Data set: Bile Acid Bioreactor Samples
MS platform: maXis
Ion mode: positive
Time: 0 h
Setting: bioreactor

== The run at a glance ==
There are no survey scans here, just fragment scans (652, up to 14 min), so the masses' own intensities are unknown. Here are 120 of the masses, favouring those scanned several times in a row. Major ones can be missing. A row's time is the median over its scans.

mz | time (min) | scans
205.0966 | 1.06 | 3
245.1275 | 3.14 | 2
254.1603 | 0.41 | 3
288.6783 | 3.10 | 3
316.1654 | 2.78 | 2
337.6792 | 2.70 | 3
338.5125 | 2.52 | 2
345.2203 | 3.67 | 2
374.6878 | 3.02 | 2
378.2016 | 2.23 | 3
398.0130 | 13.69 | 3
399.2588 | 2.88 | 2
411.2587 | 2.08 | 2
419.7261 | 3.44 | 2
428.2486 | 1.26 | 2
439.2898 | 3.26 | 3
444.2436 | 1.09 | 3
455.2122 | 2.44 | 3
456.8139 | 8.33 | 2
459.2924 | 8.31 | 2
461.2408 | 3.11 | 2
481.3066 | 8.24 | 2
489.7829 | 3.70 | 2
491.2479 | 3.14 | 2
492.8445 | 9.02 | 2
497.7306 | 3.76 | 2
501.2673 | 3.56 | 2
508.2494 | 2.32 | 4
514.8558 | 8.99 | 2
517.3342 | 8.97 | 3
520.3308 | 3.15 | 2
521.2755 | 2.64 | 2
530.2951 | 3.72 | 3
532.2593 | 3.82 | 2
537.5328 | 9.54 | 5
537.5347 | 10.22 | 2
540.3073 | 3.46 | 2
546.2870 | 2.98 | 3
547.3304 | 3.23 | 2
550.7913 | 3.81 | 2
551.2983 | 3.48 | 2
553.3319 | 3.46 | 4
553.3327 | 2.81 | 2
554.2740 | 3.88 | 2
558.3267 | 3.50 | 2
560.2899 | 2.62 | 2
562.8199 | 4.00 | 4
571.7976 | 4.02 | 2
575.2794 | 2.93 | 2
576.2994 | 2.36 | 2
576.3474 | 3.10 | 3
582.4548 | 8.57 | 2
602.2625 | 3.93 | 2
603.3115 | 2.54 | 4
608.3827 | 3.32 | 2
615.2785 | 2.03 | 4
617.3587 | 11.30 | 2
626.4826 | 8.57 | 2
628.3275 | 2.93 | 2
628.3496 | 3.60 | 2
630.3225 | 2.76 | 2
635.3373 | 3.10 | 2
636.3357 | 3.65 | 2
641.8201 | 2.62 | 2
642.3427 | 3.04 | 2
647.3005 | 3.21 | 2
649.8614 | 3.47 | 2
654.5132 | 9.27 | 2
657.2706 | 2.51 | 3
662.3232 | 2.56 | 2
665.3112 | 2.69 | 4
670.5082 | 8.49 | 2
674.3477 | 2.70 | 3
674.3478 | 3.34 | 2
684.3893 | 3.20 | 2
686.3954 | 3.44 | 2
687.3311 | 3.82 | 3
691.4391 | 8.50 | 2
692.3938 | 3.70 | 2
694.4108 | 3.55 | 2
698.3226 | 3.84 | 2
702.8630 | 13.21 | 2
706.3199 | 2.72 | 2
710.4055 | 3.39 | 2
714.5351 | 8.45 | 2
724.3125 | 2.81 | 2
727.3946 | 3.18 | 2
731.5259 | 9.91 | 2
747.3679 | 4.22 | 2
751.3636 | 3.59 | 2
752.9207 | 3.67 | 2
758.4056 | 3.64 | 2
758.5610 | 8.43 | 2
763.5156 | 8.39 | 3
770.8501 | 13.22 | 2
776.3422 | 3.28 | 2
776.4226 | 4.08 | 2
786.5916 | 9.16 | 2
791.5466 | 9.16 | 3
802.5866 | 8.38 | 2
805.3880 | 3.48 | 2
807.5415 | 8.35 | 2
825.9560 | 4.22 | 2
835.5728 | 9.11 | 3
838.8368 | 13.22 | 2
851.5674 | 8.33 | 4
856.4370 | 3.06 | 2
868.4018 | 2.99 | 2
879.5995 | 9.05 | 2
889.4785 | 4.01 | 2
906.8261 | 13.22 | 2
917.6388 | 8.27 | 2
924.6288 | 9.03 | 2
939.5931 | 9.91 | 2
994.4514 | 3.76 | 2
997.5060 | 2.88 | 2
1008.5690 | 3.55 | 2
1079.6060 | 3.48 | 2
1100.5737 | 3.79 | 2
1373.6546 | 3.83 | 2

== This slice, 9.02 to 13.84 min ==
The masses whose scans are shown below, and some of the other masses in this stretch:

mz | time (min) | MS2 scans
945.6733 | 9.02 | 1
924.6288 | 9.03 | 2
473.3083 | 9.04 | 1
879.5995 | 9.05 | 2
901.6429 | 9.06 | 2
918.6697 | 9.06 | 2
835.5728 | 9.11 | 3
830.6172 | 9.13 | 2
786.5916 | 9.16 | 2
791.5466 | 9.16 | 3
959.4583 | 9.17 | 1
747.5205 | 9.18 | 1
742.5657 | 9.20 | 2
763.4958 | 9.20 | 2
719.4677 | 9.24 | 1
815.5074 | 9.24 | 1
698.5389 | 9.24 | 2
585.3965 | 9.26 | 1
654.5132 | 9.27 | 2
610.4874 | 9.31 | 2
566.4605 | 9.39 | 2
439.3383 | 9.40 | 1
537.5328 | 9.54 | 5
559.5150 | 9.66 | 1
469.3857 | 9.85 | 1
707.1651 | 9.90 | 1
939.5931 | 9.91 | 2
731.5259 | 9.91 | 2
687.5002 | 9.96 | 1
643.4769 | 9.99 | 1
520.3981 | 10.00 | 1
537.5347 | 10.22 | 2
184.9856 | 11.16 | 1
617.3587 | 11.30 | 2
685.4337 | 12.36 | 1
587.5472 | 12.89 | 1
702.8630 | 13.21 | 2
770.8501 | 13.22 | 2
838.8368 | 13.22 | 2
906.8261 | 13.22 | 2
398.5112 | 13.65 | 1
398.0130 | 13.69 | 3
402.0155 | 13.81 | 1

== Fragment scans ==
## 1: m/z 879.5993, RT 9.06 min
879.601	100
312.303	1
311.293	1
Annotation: Ion formula probably C44H88NaO15+. This ion alone may not settle the call.
Peak formulas, by exact mass:
- m/z 311.293 C20H39O2+
- m/z 879.601 C44H88NaO15+ precursor

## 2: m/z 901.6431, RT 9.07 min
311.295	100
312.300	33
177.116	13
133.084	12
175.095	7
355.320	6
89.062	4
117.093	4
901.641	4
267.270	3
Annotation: Ion formula probably C46H93O16+.
Ranked candidates for C46H92O16 [M+H]+:
- CCCCCCCCCCCCCCCCCC(=O)OCCOCCOCCOCCOCCOCCOCCOCCOCCOCCOCCOCCOCCOCCO, p=49%
- other, p=51%
Peak formulas, by exact mass:
- m/z 133.084 C6H13O3+
- m/z 175.095 C8H15O4+
- m/z 311.295 C20H39O2+
- m/z 355.320 C22H43O3+
- m/z 901.641 C46H93O16+ precursor

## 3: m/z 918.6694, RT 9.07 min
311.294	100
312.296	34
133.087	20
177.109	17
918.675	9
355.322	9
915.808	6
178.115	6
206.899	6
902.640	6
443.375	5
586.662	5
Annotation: Tentatively CCCCCCCCCCCCCCCCCC(=O)OCCOCCOCCOCCOCCOCCOCCOCCOCCOCCOCCOCCOCCOCCO or a related isomer (C46H92O16, [M+NH4]+).
Peak formulas, by exact mass:
- m/z 133.087 C6H13O3+
- m/z 311.294 C20H39O2+
- m/z 355.322 C22H43O3+
- m/z 443.375 C26H51O5+
- m/z 902.640 C45H92NO16+ loss of CH4
- m/z 918.675 C46H96NO16+ precursor

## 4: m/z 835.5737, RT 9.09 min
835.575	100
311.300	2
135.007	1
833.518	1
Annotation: The ion is C42H84NaO14+. This ion alone may not settle the call.

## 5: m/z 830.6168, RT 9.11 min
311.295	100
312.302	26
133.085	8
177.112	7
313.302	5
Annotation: Likely CCCCCCCCCCCCCCCCCC(=O)OCCOCCOCCOCCOCCOCCOCCOCCOCCOCCOCCOCCO or a close isomer (C42H84O14, [M+NH4]+). Class: Fatty Acyls.
Peak formulas, by exact mass:
- m/z 133.085 C6H13O3+
- m/z 177.112 C8H17O4+
- m/z 311.295 C20H39O2+

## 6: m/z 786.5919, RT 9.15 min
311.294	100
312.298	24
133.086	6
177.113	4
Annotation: Tentatively CCCCCCCCCCCCCCCCCC(=O)OCCOCCOCCOCCOCCOCCOCCOCCOCCOCCOCCO or a related isomer (C40H80O13, [M+NH4]+). Class: Fatty Acyls.
Peak formulas, by exact mass:
- m/z 133.086 C6H13O3+
- m/z 177.113 C8H17O4+
- m/z 311.294 C20H39O2+

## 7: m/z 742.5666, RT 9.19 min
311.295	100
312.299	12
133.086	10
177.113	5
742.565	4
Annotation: Tentatively CCCCCCCCCCCCCCCCCC(=O)OCCOCCOCCOCCOCCOCCOCCOCCOCCOCCO or a related isomer (C38H76O12, [M+NH4]+). Class: Fatty Acyls.
Peak formulas, by exact mass:
- m/z 133.086 C6H13O3+
- m/z 177.113 C8H17O4+
- m/z 311.295 C20H39O2+
- m/z 742.565 C38H80NO12+ precursor

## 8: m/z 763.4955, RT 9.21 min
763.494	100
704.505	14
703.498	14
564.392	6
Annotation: Comes out with scan 7, and the two masses fit one molecule, C38H76O12, as [M+NH4]+ there and [M+K]+ here. That would make the ion C38H76KO12+.

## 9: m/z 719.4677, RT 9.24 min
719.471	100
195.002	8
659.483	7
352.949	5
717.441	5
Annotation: Ion formula probably C36H72KO11+. This ion alone may not settle the call.

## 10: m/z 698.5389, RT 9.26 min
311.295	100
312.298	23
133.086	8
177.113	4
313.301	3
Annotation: Tentatively CCCCCCCCCCCCCCCCCC(=O)OCCOCCOCCOCCOCCOCCOCCOCCOCCO or a related isomer (C36H72O11, [M+NH4]+). Class: Fatty Acyls.
Peak formulas, by exact mass:
- m/z 133.086 C6H13O3+
- m/z 311.295 C20H39O2+

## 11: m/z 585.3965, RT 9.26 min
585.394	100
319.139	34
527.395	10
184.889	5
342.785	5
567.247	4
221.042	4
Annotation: Tentatively CCCCCCCCCCCCCCCCCC(=O)OCCOCCOCCOCCOCCOCC(=O)O or a related isomer (C30H58O9, [M+Na]+). Class: Carboxylic acids and derivatives. A better scan would help confirm this.

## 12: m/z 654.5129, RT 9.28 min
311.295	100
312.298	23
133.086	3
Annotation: Likely CCCCCCCCCCCCCCCCCC(=O)OCCOCCOCCOCCOCCOCCOCCOCCO or a close isomer (C34H68O10, [M+NH4]+). Class: Fatty Acyls.
Peak formulas, by exact mass:
- m/z 311.295 C20H39O2+

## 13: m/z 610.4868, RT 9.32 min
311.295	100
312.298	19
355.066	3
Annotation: Tentatively CCCCCCCCCCCCCCCCCC(=O)OCCOCCOCCOCCOCCOCCOCCO or a related isomer (C32H64O9, [M+NH4]+). Class: Fatty Acyls.
Peak formulas, by exact mass:
- m/z 311.295 C20H39O2+

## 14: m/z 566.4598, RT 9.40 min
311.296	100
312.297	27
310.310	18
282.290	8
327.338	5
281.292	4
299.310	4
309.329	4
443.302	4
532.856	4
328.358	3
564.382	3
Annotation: Tentatively CCCCCCCCCCCCCCCCCC(=O)OCCOCCOCCOCCOCCOCCO or a related isomer (C30H60O8, [M+NH4]+).
Peak formulas, by exact mass:
- m/z 310.310 C20H40NO+
- m/z 311.296 C20H39O2+

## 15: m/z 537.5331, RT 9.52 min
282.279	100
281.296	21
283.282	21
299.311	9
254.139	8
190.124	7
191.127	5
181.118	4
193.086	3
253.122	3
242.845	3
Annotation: Tentatively N-[2-(hexadecanoylamino)ethyl]hexadecanamide, CCCCCCCCCCCCCCCC(=O)NCCNC(=O)CCCCCCCCCCCCCCC or a related isomer (C34H68N2O2, [M+H]+). Class: Fatty Acyls.
Peak formulas, by exact mass:
- m/z 281.296 C18H37N2+
- m/z 282.279 C18H36NO+

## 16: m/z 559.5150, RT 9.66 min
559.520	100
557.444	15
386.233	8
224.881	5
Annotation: The ion is C34H68N2NaO2+. This ion alone may not settle the call.

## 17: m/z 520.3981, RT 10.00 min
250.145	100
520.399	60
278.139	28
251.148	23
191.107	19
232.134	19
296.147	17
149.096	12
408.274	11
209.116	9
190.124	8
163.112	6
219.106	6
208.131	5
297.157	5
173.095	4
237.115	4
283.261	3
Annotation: Tentative formulas, best first: C31H54NO5+ 0.50. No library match.

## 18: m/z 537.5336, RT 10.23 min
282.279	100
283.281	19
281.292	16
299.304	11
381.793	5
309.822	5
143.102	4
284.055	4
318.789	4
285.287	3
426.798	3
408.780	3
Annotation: Tentatively N-[2-(hexadecanoylamino)ethyl]hexadecanamide, CCCCCCCCCCCCCCCC(=O)NCCNC(=O)CCCCCCCCCCCCCCC or a related isomer (C34H68N2O2, [M+H]+). A better scan would help confirm this.
Peak formulas, by exact mass:
- m/z 281.292 C18H37N2+
- m/z 282.279 C18H36NO+
- m/z 299.304 C18H39N2O+

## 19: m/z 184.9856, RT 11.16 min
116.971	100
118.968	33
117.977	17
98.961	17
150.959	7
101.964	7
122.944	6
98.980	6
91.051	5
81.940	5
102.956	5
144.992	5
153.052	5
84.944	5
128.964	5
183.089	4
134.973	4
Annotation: Likely inorganic or metal-containing ion.

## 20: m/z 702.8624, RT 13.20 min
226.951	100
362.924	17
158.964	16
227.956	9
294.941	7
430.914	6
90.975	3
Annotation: Likely salt cluster ion.

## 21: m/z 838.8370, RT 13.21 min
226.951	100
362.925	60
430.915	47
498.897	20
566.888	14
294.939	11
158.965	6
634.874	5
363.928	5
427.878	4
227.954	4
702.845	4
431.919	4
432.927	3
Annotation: Likely salt cluster ion.

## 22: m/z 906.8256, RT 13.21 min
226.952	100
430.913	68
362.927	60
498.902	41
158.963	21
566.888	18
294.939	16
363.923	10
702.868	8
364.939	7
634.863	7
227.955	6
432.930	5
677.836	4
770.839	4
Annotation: Likely salt cluster ion.

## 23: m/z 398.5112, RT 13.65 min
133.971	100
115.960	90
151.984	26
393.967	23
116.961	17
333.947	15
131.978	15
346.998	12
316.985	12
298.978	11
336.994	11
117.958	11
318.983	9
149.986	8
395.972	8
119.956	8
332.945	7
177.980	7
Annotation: Likely inorganic or metal-containing ion. A better scan would help confirm this.

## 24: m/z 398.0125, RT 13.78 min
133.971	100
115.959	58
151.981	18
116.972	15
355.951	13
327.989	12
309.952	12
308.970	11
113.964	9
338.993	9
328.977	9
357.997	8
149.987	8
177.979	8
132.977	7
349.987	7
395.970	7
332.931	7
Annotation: Likely inorganic or metal-containing ion. A better scan would help confirm this.

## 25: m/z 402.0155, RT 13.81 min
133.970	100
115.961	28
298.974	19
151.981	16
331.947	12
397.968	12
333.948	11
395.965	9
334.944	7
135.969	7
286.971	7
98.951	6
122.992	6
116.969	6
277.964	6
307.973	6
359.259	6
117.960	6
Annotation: Tentative formulas, best first: C9H17NNaO11S2+ 0.12. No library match.

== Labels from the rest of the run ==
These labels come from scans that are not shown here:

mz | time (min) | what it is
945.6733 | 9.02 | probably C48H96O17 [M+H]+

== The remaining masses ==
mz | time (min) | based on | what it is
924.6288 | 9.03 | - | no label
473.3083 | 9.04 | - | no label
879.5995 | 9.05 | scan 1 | tentatively C44H88NaO15+
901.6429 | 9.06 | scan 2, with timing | probably [M+H]+ of the molecule that gives 918.6697 (C46H92O16), usually a lab contaminant
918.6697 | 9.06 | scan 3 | tentatively CCCCCCCCCCCCCCCCCC(=O)OCCOCCOCCOCCOCCOCCOCCOCCOCCOCCOCCOCCOCCOCCO or an isomer, C46H92O16 [M+NH4]+, usually a lab contaminant
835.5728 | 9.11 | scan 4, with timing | probably [M+Na]+ of the molecule that gives 830.6172 (C42H84O14), usually a lab contaminant
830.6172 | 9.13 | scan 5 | likely CCCCCCCCCCCCCCCCCC(=O)OCCOCCOCCOCCOCCOCCOCCOCCOCCOCCOCCOCCO or an isomer, C42H84O14 [M+NH4]+, usually a lab contaminant
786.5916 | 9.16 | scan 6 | tentatively CCCCCCCCCCCCCCCCCC(=O)OCCOCCOCCOCCOCCOCCOCCOCCOCCOCCOCCO or an isomer, C40H80O13 [M+NH4]+, usually a lab contaminant
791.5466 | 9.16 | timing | probably [M+Na]+ of the molecule that gives 786.5916 (C40H80O13), usually a lab contaminant
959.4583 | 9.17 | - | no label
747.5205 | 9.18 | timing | probably [M+Na]+ of the molecule that gives 742.5657 (C38H76O12), usually a lab contaminant
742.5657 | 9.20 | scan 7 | tentatively CCCCCCCCCCCCCCCCCC(=O)OCCOCCOCCOCCOCCOCCOCCOCCOCCOCCO or an isomer, C38H76O12 [M+NH4]+, usually a lab contaminant
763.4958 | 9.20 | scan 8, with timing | probably [M+K]+ of the molecule that gives 742.5657 (C38H76O12), usually a lab contaminant
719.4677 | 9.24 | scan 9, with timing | probably [M+K]+ of the molecule that gives 698.5389 (C36H72O11), usually a lab contaminant
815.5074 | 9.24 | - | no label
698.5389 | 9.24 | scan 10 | tentatively CCCCCCCCCCCCCCCCCC(=O)OCCOCCOCCOCCOCCOCCOCCOCCOCCO or an isomer, C36H72O11 [M+NH4]+, usually a lab contaminant
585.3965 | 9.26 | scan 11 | tentatively CCCCCCCCCCCCCCCCCC(=O)OCCOCCOCCOCCOCCOCC(=O)O or an isomer, C30H58O9 [M+Na]+, usually a lab contaminant
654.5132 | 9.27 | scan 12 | likely CCCCCCCCCCCCCCCCCC(=O)OCCOCCOCCOCCOCCOCCOCCOCCO or an isomer, C34H68O10 [M+NH4]+, usually a lab contaminant
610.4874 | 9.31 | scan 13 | tentatively CCCCCCCCCCCCCCCCCC(=O)OCCOCCOCCOCCOCCOCCOCCO or an isomer, C32H64O9 [M+NH4]+, usually a lab contaminant
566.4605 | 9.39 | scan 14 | tentatively CCCCCCCCCCCCCCCCCC(=O)OCCOCCOCCOCCOCCOCCO or an isomer, C30H60O8 [M+NH4]+, usually a lab contaminant
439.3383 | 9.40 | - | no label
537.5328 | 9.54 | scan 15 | tentatively N-[2-(hexadecanoylamino)ethyl]hexadecanamide or an isomer, C34H68N2O2 [M+H]+, usually a lab contaminant
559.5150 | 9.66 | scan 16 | probably C34H68N2NaO2+
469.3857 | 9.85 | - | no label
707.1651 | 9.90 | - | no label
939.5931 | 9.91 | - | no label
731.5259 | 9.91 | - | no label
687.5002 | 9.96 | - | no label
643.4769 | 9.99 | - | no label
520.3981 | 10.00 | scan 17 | no label
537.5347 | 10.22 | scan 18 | tentatively N-[2-(hexadecanoylamino)ethyl]hexadecanamide or an isomer, C34H68N2O2 [M+H]+, usually a lab contaminant
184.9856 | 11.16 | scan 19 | probably an inorganic or metal-containing ion
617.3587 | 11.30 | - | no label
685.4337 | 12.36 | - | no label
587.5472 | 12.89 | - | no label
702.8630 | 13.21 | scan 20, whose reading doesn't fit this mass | no label
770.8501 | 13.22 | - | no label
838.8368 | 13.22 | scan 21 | probably a salt cluster ion
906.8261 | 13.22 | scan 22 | probably a salt cluster ion
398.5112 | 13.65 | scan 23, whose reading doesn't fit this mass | no label
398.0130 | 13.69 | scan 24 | probably an inorganic or metal-containing ion
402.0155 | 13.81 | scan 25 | no label

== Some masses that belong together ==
- At 9.06 min, 2 masses probably come from one molecule, tentatively CCCCCCCCCCCCCCCCCC(=O)OCCOCCOCCOCCOCCOCCOCCOCCOCCOCCOCCOCCOCCOCCO or an isomer (C46H92O16), usually a lab contaminant: 918.6697 [M+NH4]+ and 901.6429 [M+H]+.
- At 9.13 min, 2 masses probably come from one molecule, likely CCCCCCCCCCCCCCCCCC(=O)OCCOCCOCCOCCOCCOCCOCCOCCOCCOCCOCCOCCO or an isomer (C42H84O14), usually a lab contaminant: 830.6172 [M+NH4]+ and 835.5728 [M+Na]+.
- At 9.16 min, 2 masses probably come from one molecule, tentatively CCCCCCCCCCCCCCCCCC(=O)OCCOCCOCCOCCOCCOCCOCCOCCOCCOCCOCCO or an isomer (C40H80O13), usually a lab contaminant: 786.5916 [M+NH4]+ and 791.5466 [M+Na]+.
- At 9.20 min, 3 masses probably come from one molecule, tentatively CCCCCCCCCCCCCCCCCC(=O)OCCOCCOCCOCCOCCOCCOCCOCCOCCOCCO or an isomer (C38H76O12), usually a lab contaminant: 742.5657 [M+NH4]+, 747.5205 [M+Na]+ and 763.4958 [M+K]+.
- At 9.24 min, 2 masses probably come from one molecule, tentatively CCCCCCCCCCCCCCCCCC(=O)OCCOCCOCCOCCOCCOCCOCCOCCOCCO or an isomer (C36H72O11), usually a lab contaminant: 698.5389 [M+NH4]+ and 719.4677 [M+K]+.